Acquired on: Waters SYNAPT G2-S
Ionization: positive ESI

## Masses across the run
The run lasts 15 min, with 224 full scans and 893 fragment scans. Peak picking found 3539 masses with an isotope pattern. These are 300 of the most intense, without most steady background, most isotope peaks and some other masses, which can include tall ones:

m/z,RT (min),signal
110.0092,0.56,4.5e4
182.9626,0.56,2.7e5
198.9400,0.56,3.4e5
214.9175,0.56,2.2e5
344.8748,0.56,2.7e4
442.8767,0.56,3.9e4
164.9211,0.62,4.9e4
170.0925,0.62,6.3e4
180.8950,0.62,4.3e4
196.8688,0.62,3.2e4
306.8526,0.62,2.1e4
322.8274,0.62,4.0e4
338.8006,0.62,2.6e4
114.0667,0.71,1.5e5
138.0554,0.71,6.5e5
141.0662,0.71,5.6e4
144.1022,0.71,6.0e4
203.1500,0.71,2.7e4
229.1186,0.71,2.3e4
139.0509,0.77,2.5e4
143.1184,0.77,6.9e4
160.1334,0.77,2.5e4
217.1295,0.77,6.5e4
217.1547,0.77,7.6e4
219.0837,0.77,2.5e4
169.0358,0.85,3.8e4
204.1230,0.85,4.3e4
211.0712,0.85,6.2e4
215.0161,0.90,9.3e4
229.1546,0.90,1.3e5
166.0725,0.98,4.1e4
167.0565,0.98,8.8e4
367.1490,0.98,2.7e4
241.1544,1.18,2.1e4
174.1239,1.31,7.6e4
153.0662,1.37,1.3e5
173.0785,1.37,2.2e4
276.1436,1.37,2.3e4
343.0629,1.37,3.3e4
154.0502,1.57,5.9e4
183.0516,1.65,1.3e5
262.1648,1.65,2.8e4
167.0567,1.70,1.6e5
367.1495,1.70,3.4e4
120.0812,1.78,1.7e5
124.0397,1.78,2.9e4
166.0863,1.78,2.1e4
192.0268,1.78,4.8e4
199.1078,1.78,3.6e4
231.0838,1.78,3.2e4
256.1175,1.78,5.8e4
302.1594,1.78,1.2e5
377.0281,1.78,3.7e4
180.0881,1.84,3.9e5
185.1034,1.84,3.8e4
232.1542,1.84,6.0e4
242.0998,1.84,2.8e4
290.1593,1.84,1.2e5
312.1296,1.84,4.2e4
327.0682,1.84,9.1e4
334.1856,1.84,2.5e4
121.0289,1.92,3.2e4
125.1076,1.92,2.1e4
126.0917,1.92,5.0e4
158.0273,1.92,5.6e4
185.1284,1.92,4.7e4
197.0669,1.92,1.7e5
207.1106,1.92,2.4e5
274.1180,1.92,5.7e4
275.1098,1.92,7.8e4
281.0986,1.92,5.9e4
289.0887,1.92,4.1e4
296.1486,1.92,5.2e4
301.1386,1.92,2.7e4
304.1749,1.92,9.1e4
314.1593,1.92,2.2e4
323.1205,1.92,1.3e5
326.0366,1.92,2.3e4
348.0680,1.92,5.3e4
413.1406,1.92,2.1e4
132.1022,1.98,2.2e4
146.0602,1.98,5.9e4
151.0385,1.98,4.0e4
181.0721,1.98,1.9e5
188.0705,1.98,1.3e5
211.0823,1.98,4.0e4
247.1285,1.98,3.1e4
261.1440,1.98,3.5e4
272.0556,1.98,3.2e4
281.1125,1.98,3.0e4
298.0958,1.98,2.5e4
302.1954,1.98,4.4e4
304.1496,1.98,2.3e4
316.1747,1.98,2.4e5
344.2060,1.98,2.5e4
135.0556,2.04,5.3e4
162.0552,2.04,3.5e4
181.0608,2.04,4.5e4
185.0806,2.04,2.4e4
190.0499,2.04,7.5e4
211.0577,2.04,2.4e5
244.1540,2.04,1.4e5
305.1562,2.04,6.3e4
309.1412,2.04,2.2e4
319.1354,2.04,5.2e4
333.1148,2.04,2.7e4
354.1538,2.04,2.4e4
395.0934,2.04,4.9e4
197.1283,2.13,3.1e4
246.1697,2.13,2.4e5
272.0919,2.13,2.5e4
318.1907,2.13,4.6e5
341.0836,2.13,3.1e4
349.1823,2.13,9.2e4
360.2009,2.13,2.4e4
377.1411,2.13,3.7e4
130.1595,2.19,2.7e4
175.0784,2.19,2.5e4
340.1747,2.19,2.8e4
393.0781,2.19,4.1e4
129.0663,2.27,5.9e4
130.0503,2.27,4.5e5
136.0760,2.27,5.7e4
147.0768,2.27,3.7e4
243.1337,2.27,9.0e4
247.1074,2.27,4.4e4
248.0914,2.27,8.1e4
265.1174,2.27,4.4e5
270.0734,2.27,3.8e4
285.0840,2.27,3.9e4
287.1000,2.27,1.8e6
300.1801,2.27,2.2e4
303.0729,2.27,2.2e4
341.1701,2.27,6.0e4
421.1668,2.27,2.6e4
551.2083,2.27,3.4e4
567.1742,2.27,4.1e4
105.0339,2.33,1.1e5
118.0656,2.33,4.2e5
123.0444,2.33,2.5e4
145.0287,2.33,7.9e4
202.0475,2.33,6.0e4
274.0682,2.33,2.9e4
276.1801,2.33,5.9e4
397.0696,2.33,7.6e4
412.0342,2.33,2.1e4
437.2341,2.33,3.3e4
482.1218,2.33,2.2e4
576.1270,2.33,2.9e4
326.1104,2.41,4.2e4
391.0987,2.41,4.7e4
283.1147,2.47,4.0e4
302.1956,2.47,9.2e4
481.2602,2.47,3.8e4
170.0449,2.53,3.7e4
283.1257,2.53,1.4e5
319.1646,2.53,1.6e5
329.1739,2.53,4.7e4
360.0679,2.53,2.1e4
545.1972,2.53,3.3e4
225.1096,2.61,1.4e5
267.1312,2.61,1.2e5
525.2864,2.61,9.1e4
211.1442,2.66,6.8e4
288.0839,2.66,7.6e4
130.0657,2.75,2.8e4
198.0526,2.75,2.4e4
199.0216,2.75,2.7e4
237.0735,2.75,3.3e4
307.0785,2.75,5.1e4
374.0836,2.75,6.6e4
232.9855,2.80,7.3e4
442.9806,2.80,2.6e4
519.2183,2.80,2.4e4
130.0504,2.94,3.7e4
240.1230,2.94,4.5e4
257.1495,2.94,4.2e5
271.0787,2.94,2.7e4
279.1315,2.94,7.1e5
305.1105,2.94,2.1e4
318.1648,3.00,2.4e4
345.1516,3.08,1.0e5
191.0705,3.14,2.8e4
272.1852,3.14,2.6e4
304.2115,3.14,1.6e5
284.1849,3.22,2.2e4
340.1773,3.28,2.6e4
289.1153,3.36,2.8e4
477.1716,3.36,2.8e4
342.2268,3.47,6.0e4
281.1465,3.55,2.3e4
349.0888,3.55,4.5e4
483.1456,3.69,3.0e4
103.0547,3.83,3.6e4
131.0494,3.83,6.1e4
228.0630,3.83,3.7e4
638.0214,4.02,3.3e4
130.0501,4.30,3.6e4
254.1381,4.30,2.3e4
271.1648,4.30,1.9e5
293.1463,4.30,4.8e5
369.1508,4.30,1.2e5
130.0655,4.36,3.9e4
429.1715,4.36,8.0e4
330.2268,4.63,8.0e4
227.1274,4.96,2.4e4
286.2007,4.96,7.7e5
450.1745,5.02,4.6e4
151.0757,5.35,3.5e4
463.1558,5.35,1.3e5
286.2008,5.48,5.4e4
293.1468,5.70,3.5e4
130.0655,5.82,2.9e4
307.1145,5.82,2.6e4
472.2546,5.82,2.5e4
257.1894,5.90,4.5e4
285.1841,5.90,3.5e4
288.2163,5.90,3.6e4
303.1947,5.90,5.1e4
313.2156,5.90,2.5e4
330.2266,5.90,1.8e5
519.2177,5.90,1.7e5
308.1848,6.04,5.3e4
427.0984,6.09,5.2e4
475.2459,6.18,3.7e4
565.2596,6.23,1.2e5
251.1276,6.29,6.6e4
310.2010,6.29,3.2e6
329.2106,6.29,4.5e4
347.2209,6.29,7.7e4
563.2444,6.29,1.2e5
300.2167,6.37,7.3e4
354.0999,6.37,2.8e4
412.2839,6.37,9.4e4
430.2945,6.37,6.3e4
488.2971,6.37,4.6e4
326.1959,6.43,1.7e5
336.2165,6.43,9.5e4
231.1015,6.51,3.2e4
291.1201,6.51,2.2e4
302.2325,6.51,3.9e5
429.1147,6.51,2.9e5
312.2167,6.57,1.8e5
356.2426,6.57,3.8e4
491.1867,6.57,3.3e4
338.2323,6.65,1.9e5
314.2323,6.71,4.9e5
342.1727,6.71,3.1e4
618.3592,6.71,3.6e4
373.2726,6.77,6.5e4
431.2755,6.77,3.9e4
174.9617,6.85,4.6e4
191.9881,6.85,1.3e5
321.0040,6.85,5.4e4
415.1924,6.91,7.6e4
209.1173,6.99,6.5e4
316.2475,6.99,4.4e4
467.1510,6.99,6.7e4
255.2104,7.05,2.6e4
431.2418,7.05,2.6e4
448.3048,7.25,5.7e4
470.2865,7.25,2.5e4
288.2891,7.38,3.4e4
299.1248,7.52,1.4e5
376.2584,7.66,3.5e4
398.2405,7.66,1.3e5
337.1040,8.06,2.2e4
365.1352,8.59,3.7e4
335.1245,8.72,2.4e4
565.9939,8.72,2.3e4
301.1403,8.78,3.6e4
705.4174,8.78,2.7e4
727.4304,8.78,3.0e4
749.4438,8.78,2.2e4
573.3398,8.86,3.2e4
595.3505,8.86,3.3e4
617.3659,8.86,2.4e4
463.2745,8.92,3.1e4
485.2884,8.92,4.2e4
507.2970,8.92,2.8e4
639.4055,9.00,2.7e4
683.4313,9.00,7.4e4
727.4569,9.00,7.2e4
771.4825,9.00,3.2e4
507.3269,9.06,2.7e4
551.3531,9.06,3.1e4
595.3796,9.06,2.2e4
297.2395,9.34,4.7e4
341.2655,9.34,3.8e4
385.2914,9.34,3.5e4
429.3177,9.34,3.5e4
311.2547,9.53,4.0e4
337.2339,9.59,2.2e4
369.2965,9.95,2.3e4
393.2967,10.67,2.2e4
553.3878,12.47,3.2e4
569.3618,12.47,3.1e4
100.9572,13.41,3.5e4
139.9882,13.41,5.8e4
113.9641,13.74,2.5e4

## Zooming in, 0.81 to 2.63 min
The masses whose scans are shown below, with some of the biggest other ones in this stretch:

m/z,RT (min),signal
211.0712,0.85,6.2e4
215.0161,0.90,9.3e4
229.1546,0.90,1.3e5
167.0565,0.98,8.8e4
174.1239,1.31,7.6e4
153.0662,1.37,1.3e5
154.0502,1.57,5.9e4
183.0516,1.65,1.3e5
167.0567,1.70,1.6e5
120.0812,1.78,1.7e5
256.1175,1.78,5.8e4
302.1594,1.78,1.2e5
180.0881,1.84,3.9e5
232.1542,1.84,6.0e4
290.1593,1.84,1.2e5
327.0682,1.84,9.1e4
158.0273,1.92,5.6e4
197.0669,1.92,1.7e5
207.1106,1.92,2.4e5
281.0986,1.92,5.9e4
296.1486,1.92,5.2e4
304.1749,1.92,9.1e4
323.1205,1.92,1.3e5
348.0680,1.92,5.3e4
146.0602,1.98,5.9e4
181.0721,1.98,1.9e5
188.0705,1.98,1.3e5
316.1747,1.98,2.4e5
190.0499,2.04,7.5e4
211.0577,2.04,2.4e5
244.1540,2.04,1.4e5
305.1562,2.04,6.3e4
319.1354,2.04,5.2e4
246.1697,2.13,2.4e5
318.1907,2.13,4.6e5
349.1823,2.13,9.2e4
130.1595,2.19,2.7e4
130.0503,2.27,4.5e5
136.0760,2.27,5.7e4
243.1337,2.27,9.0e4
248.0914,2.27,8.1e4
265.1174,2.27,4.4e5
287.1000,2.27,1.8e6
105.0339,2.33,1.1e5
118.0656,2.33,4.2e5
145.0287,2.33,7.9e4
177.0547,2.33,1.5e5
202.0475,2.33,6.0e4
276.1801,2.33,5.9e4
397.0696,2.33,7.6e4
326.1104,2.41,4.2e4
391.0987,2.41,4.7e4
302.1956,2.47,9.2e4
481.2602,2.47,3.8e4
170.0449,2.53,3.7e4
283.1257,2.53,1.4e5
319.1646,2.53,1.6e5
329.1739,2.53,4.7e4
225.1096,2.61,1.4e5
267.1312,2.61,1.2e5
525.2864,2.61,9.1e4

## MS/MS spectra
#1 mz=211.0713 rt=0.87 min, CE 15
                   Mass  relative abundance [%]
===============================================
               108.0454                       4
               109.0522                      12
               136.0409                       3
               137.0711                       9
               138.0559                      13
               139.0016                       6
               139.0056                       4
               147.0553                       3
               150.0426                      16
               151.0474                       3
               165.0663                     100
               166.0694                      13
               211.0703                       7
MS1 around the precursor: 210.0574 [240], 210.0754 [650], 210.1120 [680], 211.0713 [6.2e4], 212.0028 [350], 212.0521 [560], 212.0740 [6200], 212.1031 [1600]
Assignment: C9H11N2O4+; most likely C9H10N2O4 as [M+H]+. No structure assigned. (p = 0.78). Class: Carboxylic acids and derivatives.
Structure candidates for C9H10N2O4 [M+H]+, most likely first:
- 2-[(1-methyl-6-oxopyridine-3-carbonyl)amino]acetic acid, Cn1cc(C(=O)NCC(=O)O)ccc1=O 0.13
- other 0.87
Peak assignments:
- 211.0703 = precursor
- 165.0663 = C8H9N2O2+ (loss of CH2O2)
- 138.0559 = C7H8NO2+ (loss of C2H3NO2)
- 137.0711 = C7H9N2O+ (loss of C2H2O3)
- 108.0454 = C6H6NO+

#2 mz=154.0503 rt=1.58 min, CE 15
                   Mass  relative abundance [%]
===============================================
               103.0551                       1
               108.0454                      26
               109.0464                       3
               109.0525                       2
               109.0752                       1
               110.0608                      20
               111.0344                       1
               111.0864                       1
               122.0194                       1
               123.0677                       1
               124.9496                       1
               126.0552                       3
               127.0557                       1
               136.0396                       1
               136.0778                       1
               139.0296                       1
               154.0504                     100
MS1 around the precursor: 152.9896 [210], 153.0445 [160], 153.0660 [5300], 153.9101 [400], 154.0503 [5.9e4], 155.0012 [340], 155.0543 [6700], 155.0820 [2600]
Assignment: C7H8NO3+; most likely C7H7NO3 as [M+H]+. No structure assigned. (p = 0.97).
Peak assignments:
- 154.0504 = precursor
- 136.0396 = C7H6NO2+ (loss of H2O)
- 126.0552 = C6H8NO2+ (loss of CO)
- 110.0608 = C6H8NO+ (loss of CO2)
- 108.0454 = C6H6NO+ (loss of CH2O2)

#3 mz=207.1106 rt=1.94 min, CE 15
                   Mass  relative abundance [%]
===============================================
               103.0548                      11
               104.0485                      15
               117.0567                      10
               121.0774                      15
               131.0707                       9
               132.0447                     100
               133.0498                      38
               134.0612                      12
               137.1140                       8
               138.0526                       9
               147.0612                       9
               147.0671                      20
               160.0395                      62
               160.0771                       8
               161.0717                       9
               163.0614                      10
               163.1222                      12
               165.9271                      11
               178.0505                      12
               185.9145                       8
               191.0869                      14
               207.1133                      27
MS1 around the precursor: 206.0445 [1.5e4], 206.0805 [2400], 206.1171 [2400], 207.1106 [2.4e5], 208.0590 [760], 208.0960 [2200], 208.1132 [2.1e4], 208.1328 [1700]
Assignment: Composition C9H16N2NaO2+; not identified further. Another ion of the same compound would help confirm this. Much of the strong signal is not assigned to this ion.

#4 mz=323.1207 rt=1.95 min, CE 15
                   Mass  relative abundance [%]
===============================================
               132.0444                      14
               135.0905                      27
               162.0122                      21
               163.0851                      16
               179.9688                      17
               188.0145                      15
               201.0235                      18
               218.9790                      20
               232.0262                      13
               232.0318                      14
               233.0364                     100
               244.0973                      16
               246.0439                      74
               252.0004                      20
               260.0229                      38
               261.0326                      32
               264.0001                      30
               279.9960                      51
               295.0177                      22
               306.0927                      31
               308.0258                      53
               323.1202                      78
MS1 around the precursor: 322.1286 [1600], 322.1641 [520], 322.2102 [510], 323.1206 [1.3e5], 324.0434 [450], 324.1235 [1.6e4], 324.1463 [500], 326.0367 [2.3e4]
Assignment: Best ion formula, uncertain: C13H20N2NaO6+. The call may need more than this one scan. Much of the strong signal is not assigned to this ion.

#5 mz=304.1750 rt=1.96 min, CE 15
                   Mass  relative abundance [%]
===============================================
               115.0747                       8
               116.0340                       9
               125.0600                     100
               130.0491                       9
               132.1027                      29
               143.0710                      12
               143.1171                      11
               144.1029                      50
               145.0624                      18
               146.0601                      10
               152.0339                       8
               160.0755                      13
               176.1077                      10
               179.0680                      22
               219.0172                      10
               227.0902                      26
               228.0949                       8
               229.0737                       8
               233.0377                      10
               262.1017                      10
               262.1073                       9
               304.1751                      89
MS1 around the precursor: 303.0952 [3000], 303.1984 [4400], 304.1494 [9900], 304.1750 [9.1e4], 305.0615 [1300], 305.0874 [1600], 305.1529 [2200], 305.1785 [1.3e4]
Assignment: A weak lead: CAR 7:1;O2, C14H25NO6, [M+H]+. A better scan would help confirm this. (p = 0.57).
Peak assignments:
- 304.1751 = precursor
- 227.0902 = C11H15O5+
- 176.1077 = C11H14NO+
- 160.0755 = C10H10NO+
- 152.0339 = C7H6NO3+
- 146.0601 = C9H8NO+
- 144.1029 = C7H14NO2+
- 143.0710 = C7H11O3+
- 132.1027 = C6H14NO2+
- 130.0491 = C5H8NO3+
- 125.0600 = C7H9O2+
- 116.0340 = C4H6NO3+
- 115.0747 = C6H11O2+

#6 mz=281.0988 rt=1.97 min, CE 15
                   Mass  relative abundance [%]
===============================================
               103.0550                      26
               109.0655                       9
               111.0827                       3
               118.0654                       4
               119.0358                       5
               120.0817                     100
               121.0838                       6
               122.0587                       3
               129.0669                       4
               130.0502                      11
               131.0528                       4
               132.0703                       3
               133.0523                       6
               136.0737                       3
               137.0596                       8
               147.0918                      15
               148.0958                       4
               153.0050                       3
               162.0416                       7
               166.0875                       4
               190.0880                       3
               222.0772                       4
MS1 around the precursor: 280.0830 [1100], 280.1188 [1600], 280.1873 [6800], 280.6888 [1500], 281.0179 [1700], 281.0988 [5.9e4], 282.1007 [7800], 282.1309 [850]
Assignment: C10H13N6O4+; most likely C10H12N6O4 as [M+H]+. No structure assigned. A better scan would help confirm this. (p = 0.73).
Structure candidates for C10H12N6O4 [M+H]+, most likely first:
- 3-hydroxy-2-(7H-purin-6-ylcarbamoylamino)butanoic acid, CC(O)C(NC(=O)Nc1ncnc2nc[nH]c12)C(=O)O 0.15
- other 0.85
Peak assignments:
- 162.0416 = C6H4N5O+
- 130.0502 = C5H8NO3+
- 129.0669 = C5H9N2O2+
- 119.0358 = C5H3N4+

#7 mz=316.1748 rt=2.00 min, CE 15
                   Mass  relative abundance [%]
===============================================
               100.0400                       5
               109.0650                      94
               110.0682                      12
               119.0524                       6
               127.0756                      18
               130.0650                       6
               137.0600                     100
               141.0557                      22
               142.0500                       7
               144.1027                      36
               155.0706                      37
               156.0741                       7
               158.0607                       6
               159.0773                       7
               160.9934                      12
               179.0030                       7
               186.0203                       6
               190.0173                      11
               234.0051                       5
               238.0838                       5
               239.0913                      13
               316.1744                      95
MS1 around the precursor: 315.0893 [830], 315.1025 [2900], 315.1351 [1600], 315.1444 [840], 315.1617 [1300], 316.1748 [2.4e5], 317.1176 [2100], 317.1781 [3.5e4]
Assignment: Best ion formula, uncertain: C15H26NO6+. (p = 0.84).
Peak assignments:
- 316.1744 = precursor
- 239.0913 = C12H15O5+
- 158.0607 = C10H8NO+
- 155.0706 = C8H11O3+
- 144.1027 = C7H14NO2+
- 142.0500 = C6H8NO3+
- 141.0557 = C7H9O3+
- 137.0600 = C8H9O2+
- 130.0650 = C9H8N+
- 127.0756 = C7H11O2+
- 109.0650 = C7H9O+
- 100.0400 = C4H6NO2+

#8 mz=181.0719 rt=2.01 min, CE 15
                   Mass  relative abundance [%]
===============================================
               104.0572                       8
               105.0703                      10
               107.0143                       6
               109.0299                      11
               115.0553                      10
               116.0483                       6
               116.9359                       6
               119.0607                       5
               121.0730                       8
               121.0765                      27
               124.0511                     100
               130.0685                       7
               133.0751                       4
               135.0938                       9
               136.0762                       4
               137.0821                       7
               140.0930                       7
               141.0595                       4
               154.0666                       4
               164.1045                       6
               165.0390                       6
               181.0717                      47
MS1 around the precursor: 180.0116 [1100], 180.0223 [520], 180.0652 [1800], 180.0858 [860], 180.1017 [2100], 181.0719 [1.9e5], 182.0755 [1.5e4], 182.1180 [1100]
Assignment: Best ion formula, uncertain: C7H9N4O2+. (p = 0.87).
Structure candidates for C7H8N4O2 [M+H]+, most likely first:
- Theophylline, Cn1c(=O)c2[nH]cnc2n(C)c1=O 0.25
- Cn1c2ncnc-2c(O)n(C)c1=O 0.10
- other 0.65
Peak assignments:
- 181.0717 = precursor
- 137.0821 = C6H9N4+ (loss of CO2)
- 124.0511 = C5H6N3O+ (loss of C2H3NO)

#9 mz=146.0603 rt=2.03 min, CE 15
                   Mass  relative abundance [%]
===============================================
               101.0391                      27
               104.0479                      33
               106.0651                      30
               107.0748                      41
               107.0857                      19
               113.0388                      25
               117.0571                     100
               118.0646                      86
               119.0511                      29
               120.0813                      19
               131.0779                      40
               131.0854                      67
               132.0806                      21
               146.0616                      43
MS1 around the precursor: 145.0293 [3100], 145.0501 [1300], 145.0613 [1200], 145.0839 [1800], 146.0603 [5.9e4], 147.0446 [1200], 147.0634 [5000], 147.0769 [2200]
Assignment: Elutes with scan 5, whose fragments include this mass, so it may be a piece broken off in the ion source. Going by this scan only: Composition C9H8NO+; not identified further.

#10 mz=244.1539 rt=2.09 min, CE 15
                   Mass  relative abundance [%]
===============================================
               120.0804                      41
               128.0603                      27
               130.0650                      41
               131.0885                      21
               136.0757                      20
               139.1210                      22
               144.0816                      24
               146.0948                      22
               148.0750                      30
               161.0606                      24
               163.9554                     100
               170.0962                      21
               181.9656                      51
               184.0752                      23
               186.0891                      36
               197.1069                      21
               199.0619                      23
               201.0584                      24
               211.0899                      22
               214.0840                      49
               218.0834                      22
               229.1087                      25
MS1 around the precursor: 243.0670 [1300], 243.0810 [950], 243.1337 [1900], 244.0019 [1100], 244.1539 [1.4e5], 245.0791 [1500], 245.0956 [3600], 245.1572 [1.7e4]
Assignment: Best ion formula, uncertain: C12H22NO4+. A better scan would help confirm this. Much of the strong signal is not assigned to this ion.

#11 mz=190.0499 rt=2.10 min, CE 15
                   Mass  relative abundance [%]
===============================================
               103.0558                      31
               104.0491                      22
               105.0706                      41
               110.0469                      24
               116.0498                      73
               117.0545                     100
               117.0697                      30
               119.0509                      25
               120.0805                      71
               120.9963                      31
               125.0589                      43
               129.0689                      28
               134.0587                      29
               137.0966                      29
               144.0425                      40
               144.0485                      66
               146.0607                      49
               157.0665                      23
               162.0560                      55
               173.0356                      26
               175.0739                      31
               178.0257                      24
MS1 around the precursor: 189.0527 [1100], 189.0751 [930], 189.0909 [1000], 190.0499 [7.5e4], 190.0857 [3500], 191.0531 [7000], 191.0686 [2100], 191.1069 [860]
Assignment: Best ion formula, uncertain: C10H8NO3+. Much of the strong signal is not assigned to this ion.

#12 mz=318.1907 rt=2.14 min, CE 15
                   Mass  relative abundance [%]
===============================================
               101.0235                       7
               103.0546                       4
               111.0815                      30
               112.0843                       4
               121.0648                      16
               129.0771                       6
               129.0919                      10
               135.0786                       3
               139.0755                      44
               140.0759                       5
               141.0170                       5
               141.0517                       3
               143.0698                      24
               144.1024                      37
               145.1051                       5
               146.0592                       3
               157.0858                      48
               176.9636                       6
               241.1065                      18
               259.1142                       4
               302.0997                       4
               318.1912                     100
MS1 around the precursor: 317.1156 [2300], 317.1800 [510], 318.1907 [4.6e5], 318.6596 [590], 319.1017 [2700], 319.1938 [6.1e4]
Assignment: Probably CAR 8:1;O2, C15H27NO6, as [M+H]+. (p = 0.76).
Peak assignments:
- 318.1912 = precursor
- 241.1065 = C12H17O5+
- 157.0858 = C8H13O3+
- 146.0592 = C9H8NO+
- 144.1024 = C7H14NO2+
- 143.0698 = C7H11O3+
- 141.0170 = C6H5O4+
- 139.0755 = C8H11O2+
- 129.0919 = C7H13O2+
- 121.0648 = C8H9O+
- 111.0815 = C7H11O+
- 103.0546 = C8H7+
- 101.0235 = C4H5O3+

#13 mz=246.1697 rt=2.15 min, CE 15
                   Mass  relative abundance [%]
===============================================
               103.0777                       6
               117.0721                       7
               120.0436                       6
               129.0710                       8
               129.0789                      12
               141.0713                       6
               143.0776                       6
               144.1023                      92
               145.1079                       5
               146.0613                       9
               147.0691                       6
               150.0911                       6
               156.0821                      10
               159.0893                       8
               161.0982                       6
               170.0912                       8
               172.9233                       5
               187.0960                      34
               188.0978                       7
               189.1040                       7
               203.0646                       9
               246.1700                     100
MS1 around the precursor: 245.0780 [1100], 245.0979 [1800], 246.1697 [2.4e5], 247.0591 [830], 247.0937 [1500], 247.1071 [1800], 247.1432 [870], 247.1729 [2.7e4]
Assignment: Best ion formula, uncertain: C12H24NO4+. (p = 0.60).
Peak assignments:
- 246.1700 = precursor
- 187.0960 = C9H15O4+ (loss of C3H9N)
- 150.0911 = C9H12NO+
- 144.1023 = C7H14NO2+
- 129.0710 = C10H9+
- 120.0436 = C7H6NO+

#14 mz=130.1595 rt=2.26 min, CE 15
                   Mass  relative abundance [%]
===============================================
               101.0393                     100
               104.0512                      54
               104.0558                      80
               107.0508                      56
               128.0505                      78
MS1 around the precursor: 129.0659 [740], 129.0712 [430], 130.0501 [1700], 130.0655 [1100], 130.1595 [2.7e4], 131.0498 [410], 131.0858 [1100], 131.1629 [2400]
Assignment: Best ion formula, uncertain: C8H20N+.

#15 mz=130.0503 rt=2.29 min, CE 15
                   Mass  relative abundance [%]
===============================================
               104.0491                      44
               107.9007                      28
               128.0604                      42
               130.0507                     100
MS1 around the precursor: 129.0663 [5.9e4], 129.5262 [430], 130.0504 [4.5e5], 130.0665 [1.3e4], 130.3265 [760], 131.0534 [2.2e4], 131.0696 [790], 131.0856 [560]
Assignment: Best ion formula, uncertain: C5H8NO3+. Possibly formed in the source.

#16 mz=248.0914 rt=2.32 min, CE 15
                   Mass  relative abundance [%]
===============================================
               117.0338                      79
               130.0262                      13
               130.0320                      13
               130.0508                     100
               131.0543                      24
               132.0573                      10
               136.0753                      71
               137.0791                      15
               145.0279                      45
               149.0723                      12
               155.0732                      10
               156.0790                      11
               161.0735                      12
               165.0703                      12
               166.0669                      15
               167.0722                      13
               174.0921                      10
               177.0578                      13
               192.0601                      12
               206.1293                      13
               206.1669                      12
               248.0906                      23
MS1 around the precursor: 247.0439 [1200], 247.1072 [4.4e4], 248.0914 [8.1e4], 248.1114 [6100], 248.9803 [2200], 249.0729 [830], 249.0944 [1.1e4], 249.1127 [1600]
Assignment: Best ion formula, uncertain: C13H14NO4+. A better scan would help confirm this. (p = 0.82).
Structure candidates for C13H15NO5 [M+H-H2O]+, most likely first:
- N-Phenylacetylglutamic acid, O=C(O)CCC(NC(=O)Cc1ccccc1)C(=O)O 0.15
- other 0.85
Peak assignments:
- 248.0906 = precursor
- 174.0921 = C11H12NO+ (loss of C2H2O3)
- 145.0279 = C9H5O2+
- 136.0753 = C8H10NO+
- 130.0508 = C5H8NO3+
- 117.0338 = C8H5O+

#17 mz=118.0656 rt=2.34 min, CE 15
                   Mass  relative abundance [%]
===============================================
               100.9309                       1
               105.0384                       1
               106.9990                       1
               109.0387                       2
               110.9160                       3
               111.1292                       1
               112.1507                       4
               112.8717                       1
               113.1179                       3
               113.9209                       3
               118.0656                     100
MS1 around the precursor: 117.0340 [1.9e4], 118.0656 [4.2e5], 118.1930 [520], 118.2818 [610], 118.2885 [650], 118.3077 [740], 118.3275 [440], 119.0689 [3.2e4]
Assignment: Best ion formula, uncertain: C8H8N+. A better scan would help confirm this.

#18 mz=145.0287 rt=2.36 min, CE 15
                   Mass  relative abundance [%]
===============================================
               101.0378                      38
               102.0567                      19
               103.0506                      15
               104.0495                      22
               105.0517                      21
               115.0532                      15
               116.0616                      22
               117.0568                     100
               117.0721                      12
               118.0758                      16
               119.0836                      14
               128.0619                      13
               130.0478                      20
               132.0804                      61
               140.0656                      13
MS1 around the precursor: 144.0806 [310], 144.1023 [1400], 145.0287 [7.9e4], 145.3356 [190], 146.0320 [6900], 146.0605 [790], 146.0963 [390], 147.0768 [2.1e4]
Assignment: Elutes with scan 16, whose fragments include this mass, so it may be a piece formed before the scan. Without that clue: Best ion formula, uncertain: C9H5O2+. Possibly formed in the source. Much of the strong signal is not assigned to this ion.

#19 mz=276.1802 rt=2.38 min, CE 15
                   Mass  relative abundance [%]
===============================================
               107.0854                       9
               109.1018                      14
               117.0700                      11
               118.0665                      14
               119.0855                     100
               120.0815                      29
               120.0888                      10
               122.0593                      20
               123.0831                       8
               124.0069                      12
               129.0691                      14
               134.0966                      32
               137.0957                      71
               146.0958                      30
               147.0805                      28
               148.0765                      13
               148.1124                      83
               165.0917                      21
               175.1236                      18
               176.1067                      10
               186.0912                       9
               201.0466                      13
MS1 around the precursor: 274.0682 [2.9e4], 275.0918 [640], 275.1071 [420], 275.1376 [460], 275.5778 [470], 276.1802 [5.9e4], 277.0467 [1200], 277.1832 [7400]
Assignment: Best ion formula, uncertain: C13H26NO5+. A better scan would help confirm this. (p = 0.79).
Peak assignments:
- 176.1067 = C11H14NO+
- 165.0917 = C10H13O2+
- 148.1124 = C10H14N+
- 148.0765 = C9H10NO+
- 147.0805 = C10H11O+
- 146.0958 = C10H12N+
- 137.0957 = C9H13O+
- 134.0966 = C9H12N+
- 129.0691 = C10H9+
- 122.0593 = C7H8NO+
- 120.0815 = C8H10N+
- 119.0855 = C9H11+
- 118.0665 = C8H8N+
- 117.0700 = C9H9+
- 109.1018 = C8H13+
- 107.0854 = C8H11+

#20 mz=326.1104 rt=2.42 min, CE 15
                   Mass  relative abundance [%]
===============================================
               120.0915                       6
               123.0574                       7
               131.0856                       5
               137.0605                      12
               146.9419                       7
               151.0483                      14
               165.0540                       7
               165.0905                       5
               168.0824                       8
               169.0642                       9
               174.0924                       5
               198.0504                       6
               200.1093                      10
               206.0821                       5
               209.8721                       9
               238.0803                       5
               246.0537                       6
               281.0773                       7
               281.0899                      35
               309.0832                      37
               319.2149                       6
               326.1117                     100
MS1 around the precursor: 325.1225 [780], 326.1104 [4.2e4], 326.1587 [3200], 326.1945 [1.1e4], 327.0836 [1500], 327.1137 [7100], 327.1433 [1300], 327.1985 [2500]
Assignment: Likely indol-3-ylacetylglutamine, NC(=O)CCC(NC(=O)Cc1c[nH]c2ccccc12)C(=O)O (C15H17N3O4, [M+Na]+). (p = 0.70). Class: Carboxylic acids and derivatives. A better scan would help confirm this.
Structure candidates for C15H17N3O4 [M+Na]+, most likely first:
- indol-3-ylacetylglutamine, NC(=O)CCC(NC(=O)Cc1c[nH]c2ccccc12)C(=O)O 0.70
- NC(=O)CCC(NC(=O)Cc1cc2ccccc2[nH]1)C(=O)O 0.03
- other 0.27
Peak assignments:
- 326.1117 = precursor
- 309.0832 = C15H14N2NaO4+ (loss of NH3)
- 281.0899 = C14H14N2NaO3+ (loss of CH3NO)
- 238.0803 = C8H13N3NaO4+ (loss of C7H4)
- 206.0821 = C11H12NO3+
- 174.0924 = C11H12NO+
- 169.0642 = C12H9O+
- 168.0824 = C12H10N+
- 165.0905 = C10H13O2+
- 165.0540 = C9H9O3+
- 151.0483 = C5H8N2NaO2+
- 137.0605 = C8H9O2+
- 131.0856 = C10H11+

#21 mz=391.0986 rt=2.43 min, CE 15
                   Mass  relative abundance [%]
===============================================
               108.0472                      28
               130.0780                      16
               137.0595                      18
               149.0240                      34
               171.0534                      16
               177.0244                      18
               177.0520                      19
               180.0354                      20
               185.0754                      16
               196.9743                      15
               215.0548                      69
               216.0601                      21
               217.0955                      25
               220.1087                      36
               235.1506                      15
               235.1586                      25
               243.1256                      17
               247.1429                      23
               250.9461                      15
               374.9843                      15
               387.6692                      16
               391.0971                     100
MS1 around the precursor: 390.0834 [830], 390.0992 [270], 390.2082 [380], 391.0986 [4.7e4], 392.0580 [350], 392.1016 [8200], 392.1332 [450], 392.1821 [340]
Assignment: Best ion formula, uncertain: C17H20NaO9+. A better scan would help confirm this. Much of the strong signal is not assigned to this ion.

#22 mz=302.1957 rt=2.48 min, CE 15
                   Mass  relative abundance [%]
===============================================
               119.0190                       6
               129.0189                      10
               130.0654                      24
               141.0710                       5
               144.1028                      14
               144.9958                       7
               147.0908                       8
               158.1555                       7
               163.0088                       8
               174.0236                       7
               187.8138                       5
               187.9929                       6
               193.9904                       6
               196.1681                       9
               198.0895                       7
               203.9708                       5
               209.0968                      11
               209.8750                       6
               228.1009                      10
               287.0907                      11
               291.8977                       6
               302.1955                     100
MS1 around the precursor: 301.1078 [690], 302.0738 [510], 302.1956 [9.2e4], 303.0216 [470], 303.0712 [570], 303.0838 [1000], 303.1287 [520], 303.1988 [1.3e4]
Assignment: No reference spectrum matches. No confident formula. By mass alone: 141.0710 C11H9+, 130.0654 C9H8N+. Commonly read as 130.0654 (indole methylene), though other structures fit.

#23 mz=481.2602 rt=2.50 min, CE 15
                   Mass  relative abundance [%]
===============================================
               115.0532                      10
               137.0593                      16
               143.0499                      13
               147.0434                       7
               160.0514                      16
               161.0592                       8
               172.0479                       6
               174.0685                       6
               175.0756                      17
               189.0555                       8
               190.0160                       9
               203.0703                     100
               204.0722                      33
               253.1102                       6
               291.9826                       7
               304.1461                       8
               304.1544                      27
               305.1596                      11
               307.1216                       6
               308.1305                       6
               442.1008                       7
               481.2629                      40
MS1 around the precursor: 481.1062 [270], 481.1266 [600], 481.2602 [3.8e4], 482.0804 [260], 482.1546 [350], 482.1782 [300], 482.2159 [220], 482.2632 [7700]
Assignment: [M+Na]+ of C20H42O11; a weak lead is decaethylene glycol, OCCOCCOCCOCCOCCOCCOCCOCCOCCOCCO or something close to it. Another ion of the same compound would help confirm this. (p = 0.66).
Peak assignments:
- 481.2629 = precursor
- 203.0703 = C12H11O3+
- 189.0555 = C11H9O3+
- 175.0756 = C11H11O2+
- 161.0592 = C10H9O2+
- 147.0434 = C9H7O2+
- 143.0499 = C10H7O+
- 137.0593 = C8H9O2+

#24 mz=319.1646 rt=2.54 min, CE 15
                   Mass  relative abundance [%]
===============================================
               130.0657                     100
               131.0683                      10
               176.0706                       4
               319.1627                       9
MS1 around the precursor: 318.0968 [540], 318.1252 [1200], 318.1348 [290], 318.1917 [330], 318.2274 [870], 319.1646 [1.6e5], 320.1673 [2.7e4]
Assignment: Tentatively C[N+](C)(C)CC(CC(=O)[O-])OC(=O)Cc1c[nH]c2ccccc12 (C17H22N2O4, [M+H]+). (p = 0.62). Class: Indoles and derivatives.
Structure candidates for C17H22N2O4 [M+H]+, most likely first:
- C[N+](C)(C)CC(CC(=O)[O-])OC(=O)Cc1c[nH]c2ccccc12 0.62
- other 0.38
Peak assignments:
- 319.1627 = precursor
- 176.0706 = C10H10NO2+
- 130.0657 = C9H8N+

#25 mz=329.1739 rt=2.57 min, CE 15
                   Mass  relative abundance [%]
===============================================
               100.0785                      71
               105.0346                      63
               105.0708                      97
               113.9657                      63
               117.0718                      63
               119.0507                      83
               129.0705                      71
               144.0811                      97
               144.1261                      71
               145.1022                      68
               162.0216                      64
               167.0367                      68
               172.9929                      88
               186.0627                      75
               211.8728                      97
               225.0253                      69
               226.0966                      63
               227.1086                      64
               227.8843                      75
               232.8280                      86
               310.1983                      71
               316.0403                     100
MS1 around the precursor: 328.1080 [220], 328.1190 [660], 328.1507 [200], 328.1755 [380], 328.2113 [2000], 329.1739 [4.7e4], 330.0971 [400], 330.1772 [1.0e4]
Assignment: Best ion formula, uncertain: C20H25O4+. Much of the strong signal is not assigned to this ion.

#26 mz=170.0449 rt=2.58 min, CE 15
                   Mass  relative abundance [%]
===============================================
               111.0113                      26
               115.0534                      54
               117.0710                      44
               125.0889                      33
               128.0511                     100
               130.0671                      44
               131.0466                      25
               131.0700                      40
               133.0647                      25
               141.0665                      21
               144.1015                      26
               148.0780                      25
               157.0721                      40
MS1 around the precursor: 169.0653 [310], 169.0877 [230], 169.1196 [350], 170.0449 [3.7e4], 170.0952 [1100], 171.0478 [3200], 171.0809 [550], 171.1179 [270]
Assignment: Best ion formula, uncertain: C7H8NO4+. A better scan would help confirm this. Much of the strong signal is not assigned to this ion.

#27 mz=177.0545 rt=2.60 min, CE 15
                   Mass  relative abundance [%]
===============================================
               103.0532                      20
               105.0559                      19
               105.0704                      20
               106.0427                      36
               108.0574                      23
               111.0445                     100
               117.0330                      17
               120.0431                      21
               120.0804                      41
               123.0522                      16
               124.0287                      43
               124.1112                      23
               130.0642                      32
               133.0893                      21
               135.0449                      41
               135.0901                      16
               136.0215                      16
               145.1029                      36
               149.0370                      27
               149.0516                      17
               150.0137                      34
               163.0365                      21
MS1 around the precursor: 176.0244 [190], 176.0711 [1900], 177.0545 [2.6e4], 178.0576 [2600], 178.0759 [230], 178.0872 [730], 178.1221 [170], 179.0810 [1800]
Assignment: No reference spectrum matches. No confident formula. Neutral losses: C2H2O to 135.0449, C2H4O2 to 117.0330, C2H2O3 to 103.0532. By mass alone: 105.0704 C8H9+.

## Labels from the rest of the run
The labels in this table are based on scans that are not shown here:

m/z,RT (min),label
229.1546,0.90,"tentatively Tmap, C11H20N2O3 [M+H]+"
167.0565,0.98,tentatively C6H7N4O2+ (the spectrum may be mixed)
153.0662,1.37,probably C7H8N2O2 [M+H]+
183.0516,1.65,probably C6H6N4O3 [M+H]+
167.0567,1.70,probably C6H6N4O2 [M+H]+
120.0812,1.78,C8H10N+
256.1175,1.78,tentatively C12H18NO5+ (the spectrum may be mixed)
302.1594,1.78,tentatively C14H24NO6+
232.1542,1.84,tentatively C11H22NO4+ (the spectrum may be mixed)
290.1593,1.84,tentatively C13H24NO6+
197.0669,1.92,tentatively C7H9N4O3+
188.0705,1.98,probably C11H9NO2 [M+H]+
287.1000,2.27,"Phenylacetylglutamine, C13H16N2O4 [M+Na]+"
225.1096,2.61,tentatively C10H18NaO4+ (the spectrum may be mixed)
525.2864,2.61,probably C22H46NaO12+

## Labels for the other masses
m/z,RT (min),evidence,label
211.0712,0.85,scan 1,probably C9H10N2O4 [M+H]+
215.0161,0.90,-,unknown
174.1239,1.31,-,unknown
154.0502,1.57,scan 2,probably C7H7NO3 [M+H]+
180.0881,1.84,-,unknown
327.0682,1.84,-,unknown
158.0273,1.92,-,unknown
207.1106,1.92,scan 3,probably C9H16N2NaO2+ (the spectrum may be mixed)
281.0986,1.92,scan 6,probably C10H12N6O4 [M+H]+
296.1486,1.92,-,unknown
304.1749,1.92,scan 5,"tentatively CAR 7:1;O2, C14H25NO6 [M+H]+"
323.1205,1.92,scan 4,tentatively C13H20N2NaO6+ (the spectrum may be mixed)
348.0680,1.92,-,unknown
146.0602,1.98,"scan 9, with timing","C9H8NO+, probably an in-source fragment of the molecule that gives 304.1749 (tentatively CAR 7:1;O2)"
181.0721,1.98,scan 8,tentatively C7H9N4O2+
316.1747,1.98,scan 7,tentatively C15H26NO6+
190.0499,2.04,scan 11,tentatively C10H8NO3+ (the spectrum may be mixed)
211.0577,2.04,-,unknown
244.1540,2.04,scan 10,tentatively C12H22NO4+ (the spectrum may be mixed)
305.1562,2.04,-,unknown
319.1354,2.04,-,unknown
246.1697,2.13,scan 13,tentatively C12H24NO4+
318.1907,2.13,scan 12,"likely CAR 8:1;O2, C15H27NO6 [M+H]+"
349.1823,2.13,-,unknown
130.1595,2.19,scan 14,tentatively C8H20N+
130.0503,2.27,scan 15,tentatively C5H8NO3+
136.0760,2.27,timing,probably an in-source fragment of the molecule that gives 248.0914 (tentatively C13H14NO4+)
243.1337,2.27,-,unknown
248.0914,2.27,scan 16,tentatively C13H14NO4+
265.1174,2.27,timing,probably [M+H]+ of the molecule that gives 287.1000 (Phenylacetylglutamine)
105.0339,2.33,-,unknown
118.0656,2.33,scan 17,tentatively C8H8N+
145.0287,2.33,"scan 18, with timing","C9H5O2+, probably an in-source fragment of the molecule that gives 248.0914 (tentatively C13H14NO4+)"
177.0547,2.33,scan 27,unknown
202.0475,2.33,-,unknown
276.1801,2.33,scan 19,tentatively C13H26NO5+
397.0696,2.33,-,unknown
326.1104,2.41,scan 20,"likely indol-3-ylacetylglutamine, C15H17N3O4 [M+Na]+"
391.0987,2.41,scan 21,tentatively C17H20NaO9+ (the spectrum may be mixed)
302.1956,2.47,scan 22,unknown
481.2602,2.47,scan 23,"tentatively decaethylene glycol or an isomer, C20H42O11 [M+Na]+, usually a lab contaminant"
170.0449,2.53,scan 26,tentatively C7H8NO4+ (the spectrum may be mixed)
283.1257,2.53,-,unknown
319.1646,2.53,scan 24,"tentatively C[N+](C)(C)CC(CC(=O)[O-])OC(=O)Cc1c[nH]c2ccccc12, C17H22N2O4 [M+H]+"
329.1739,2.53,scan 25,tentatively C20H25O4+ (the spectrum may be mixed)
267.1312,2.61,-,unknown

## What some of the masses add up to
- At 1.92 min, 2 masses probably come from one molecule, tentatively CAR 7:1;O2 (C14H25NO6): 304.1749 [M+H]+ and 146.0602 fragment.
- At 2.27 min, 2 masses probably come from one molecule, Phenylacetylglutamine (C13H16N2O4): 287.1000 [M+Na]+ and 265.1174 [M+H]+.